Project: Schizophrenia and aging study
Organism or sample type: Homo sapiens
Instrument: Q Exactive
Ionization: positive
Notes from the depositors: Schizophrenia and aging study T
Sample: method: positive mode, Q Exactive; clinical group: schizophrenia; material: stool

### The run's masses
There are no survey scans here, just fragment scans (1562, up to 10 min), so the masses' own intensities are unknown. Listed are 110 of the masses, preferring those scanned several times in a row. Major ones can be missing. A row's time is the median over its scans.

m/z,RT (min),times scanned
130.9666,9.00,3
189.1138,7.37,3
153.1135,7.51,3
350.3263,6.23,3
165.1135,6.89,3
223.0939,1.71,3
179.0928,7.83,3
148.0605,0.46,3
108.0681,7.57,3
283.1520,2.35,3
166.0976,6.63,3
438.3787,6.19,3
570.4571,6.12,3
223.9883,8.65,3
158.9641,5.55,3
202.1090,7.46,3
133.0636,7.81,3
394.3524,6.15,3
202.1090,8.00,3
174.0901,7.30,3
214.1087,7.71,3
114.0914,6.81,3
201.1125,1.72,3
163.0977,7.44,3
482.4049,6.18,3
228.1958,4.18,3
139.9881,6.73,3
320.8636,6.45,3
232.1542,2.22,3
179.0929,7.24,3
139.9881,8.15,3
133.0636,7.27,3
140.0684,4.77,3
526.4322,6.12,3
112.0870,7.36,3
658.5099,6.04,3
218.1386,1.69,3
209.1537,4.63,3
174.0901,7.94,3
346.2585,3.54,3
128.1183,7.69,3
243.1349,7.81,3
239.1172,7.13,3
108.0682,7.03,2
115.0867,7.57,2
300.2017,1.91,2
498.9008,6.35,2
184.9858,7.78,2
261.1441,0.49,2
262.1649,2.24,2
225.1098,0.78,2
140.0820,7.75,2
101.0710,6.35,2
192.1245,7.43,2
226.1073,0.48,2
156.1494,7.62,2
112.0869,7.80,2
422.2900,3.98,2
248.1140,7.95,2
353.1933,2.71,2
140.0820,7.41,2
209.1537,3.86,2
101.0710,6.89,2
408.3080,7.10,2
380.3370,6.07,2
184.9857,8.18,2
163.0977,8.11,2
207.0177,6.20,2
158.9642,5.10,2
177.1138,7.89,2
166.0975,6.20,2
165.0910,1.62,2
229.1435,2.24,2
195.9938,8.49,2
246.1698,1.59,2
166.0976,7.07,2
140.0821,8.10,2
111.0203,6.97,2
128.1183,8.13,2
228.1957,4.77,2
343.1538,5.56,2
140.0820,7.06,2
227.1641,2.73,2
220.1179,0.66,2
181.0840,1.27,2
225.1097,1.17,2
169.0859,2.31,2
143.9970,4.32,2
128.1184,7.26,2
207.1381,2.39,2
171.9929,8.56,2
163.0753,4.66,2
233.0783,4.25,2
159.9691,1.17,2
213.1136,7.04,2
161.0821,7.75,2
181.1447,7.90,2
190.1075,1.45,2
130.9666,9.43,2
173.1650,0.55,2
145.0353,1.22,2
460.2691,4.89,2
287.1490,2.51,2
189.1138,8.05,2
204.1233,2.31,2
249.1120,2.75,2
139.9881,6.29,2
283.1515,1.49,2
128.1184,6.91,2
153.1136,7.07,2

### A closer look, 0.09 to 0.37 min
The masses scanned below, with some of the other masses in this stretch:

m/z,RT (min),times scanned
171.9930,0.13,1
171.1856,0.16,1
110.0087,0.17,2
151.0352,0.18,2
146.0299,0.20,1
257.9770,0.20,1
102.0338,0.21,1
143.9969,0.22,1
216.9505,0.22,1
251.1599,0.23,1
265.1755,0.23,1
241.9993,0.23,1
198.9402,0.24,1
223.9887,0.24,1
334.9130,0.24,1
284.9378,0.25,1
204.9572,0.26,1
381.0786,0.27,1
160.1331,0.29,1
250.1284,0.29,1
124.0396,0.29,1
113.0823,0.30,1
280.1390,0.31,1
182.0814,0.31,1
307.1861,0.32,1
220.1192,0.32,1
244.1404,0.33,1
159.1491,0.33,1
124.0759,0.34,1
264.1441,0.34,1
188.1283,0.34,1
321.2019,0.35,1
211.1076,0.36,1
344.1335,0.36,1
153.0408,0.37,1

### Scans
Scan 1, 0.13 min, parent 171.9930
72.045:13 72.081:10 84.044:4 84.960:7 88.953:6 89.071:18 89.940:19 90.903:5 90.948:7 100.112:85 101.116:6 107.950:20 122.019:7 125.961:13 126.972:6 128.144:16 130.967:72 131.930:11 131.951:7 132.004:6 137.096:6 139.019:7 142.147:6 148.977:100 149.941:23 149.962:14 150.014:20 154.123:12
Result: Reads as inorganic or metal-containing ion.

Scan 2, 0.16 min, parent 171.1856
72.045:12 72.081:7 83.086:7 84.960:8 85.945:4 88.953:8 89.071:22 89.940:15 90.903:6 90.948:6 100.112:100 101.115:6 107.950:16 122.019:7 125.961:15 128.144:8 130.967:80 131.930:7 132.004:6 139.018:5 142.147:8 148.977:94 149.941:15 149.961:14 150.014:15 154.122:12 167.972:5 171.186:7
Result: Ion C10H23N2+, likely [M+H]+ of C10H22N2; structure open. Much of the strong signal is not assigned to this ion.

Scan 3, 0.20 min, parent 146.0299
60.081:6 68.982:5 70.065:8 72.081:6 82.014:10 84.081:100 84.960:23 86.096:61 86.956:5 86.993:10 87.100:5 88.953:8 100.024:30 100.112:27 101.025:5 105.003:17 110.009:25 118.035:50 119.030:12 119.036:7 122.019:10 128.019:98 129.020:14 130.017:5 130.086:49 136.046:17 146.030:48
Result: Likely magnesium adduct ion: MgC3H8NO4+.

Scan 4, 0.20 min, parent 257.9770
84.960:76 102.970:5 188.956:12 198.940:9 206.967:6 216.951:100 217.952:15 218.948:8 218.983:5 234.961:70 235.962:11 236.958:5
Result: Reads as inorganic or metal-containing ion.

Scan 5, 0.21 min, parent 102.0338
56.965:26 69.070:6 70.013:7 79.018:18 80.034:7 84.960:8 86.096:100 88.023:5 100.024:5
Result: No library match. No confident formula.

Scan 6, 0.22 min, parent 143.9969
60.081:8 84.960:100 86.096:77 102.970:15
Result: Reads as inorganic or metal-containing ion. A better scan would help confirm this.

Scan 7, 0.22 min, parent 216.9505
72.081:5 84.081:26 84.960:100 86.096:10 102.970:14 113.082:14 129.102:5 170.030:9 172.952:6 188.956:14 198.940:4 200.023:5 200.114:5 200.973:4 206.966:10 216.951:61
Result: Reads as inorganic or metal-containing ion. A better scan would help confirm this.

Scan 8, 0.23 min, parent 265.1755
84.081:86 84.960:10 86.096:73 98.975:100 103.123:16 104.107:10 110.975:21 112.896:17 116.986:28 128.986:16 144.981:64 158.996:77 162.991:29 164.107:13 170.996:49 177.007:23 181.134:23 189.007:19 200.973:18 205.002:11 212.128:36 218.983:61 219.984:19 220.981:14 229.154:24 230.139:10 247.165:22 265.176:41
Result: Ion formula probably C11H25N2O5+. Much of the strong signal is not assigned to this ion.

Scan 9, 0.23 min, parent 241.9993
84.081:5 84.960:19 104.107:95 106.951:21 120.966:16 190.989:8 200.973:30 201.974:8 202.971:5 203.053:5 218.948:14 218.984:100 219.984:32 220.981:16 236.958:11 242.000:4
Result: Reads as inorganic or metal-containing ion.

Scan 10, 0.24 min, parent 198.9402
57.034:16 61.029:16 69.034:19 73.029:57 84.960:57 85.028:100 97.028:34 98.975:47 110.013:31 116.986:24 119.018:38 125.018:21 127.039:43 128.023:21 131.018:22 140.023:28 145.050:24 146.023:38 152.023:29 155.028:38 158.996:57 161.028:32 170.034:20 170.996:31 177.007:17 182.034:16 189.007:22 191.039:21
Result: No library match. No confident formula.

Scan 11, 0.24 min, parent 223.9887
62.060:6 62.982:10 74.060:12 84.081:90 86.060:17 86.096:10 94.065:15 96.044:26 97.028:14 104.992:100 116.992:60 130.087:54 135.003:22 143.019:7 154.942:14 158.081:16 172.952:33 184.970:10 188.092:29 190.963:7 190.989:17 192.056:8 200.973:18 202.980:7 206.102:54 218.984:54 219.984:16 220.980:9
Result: Reads as inorganic or metal-containing ion. A better scan would help confirm this.

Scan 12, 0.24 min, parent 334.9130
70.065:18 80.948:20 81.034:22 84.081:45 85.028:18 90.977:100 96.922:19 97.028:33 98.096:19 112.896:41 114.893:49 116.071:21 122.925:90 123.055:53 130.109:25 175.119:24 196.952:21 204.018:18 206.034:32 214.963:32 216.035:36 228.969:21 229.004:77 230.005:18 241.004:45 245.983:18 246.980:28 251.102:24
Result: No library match. No confident formula. Low-mass fragments fit 123.055 C6H7N2O+, 116.071 C5H10NO2+, 98.096 C6H12N+, 97.028 C5H5O2+, 85.028 C4H5O2+, 84.081 C5H10N+, 81.034 C5H5O+, 70.065 C4H8N+.

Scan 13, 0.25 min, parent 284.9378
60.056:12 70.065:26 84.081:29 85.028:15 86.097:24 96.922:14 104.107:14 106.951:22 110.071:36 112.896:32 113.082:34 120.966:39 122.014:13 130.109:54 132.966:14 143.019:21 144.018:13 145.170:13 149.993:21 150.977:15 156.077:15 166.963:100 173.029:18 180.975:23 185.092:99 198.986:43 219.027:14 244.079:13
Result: Reads as inorganic or metal-containing ion. A better scan would help confirm this.

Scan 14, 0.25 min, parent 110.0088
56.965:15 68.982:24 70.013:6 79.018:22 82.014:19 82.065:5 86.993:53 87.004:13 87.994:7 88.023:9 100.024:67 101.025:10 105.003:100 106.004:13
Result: Likely magnesium adduct ion: MgC3H4NO2+.

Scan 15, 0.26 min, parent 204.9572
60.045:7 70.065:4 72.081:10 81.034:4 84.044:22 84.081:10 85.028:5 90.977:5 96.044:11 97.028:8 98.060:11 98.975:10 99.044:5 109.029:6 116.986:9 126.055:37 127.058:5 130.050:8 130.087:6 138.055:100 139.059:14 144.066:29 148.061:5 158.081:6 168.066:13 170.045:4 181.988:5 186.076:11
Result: Reads as inorganic or metal-containing ion. A better scan would help confirm this.

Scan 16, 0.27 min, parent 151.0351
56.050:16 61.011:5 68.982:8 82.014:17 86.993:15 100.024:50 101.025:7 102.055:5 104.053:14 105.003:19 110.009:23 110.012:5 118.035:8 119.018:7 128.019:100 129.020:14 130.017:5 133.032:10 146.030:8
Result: Likely magnesium adduct ion: MgC5H7N2O2+. A better scan would help confirm this.

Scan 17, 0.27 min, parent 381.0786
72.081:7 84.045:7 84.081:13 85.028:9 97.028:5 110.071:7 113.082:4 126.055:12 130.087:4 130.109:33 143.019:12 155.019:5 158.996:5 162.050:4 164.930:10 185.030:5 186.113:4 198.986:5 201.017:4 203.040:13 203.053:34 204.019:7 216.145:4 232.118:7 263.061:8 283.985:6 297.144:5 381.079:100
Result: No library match. No confident formula. Precursor loses C6H12O6 to 201.017. Low-mass fragments fit 130.087 C6H12NO2+, 126.055 C6H8NO2+, 113.082 C4H9N4+, 110.071 C5H8N3+, 97.028 C5H5O2+, 85.028 C4H5O2+, 84.081 C5H10N+, 84.045 C4H6NO+, 72.081 C4H10N+.

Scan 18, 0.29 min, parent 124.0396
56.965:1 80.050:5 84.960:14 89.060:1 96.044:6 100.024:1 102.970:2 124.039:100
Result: [M+H]+ of C6H5NO2, probably nicotinic acid, O=C(O)c1cccnc1.

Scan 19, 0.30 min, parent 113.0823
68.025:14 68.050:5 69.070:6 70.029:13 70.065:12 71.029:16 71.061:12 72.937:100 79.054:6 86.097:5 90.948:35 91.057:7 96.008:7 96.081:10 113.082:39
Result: Ion C4H9N4+, likely [M+H]+ of C4H8N4; structure open.

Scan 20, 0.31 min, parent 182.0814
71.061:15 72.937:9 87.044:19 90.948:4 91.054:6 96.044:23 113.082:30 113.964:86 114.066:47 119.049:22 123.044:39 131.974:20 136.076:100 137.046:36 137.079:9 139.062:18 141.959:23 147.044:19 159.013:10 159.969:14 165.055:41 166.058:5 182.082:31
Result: C9H11NO3, seen as [M+H]+; assigned to Tyrosine, NC(Cc1ccc(O)cc1)C(=O)O.

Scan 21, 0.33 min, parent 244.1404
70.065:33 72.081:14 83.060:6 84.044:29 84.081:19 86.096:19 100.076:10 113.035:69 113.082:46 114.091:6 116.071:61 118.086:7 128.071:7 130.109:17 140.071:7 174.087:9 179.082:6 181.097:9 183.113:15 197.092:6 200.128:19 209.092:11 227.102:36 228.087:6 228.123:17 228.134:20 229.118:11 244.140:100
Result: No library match. Ranked ion formulas (unconfirmed): C9H18N5O3+ 0.26. Low-mass fragments fit 174.087 C6H12N3O3+, 114.091 C6H12NO+, 113.082 C4H9N4+, 113.035 C4H5N2O2+, 100.076 C5H10NO+, 86.096 C5H12N+, 84.081 C5H10N+, 84.044 C4H6NO+, 83.060 C4H7N2+, 72.081 C4H10N+, 70.065 C4H8N+.

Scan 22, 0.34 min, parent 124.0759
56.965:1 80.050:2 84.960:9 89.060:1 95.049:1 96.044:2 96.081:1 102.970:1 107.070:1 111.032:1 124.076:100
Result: Ion formula C7H10NO+; adduct and structure open. A better scan would help confirm this.

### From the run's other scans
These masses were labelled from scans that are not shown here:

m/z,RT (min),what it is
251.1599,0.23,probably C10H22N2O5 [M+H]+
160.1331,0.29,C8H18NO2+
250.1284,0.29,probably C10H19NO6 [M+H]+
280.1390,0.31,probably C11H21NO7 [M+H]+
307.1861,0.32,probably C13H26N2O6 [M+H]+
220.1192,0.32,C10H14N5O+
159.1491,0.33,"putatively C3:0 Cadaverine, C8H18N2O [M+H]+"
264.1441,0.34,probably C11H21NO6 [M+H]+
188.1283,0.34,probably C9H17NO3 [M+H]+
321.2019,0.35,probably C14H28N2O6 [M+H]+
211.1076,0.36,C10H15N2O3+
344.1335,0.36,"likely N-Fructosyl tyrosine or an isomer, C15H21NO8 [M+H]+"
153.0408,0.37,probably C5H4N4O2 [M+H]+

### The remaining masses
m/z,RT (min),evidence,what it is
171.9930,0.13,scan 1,probably an inorganic or metal-containing ion
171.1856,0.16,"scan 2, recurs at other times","probably C10H22N2 [M+H]+ (the spectrum may be mixed) (perhaps background, or a peak's tail)"
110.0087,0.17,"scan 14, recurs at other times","probably a magnesium adduct ion (perhaps background, or a peak's tail)"
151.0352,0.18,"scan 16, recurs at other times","probably a magnesium adduct ion (perhaps background, or a peak's tail)"
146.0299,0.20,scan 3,probably a magnesium adduct ion
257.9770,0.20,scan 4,probably an inorganic or metal-containing ion
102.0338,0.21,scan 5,unlabelled
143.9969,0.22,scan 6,probably an inorganic or metal-containing ion
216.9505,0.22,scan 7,probably an inorganic or metal-containing ion
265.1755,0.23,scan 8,tentatively C11H25N2O5+ (the spectrum may be mixed)
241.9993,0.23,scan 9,probably an inorganic or metal-containing ion
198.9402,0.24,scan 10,unlabelled
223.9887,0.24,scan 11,probably an inorganic or metal-containing ion
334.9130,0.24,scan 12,unlabelled
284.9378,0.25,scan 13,probably an inorganic or metal-containing ion
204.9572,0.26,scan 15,probably an inorganic or metal-containing ion
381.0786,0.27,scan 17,unlabelled
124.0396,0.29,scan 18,"likely nicotinic acid, C6H5NO2 [M+H]+"
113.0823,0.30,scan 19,probably C4H8N4 [M+H]+
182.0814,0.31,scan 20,"likely Tyrosine, C9H11NO3 [M+H]+"
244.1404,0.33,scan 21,unlabelled
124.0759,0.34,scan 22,probably C7H10NO+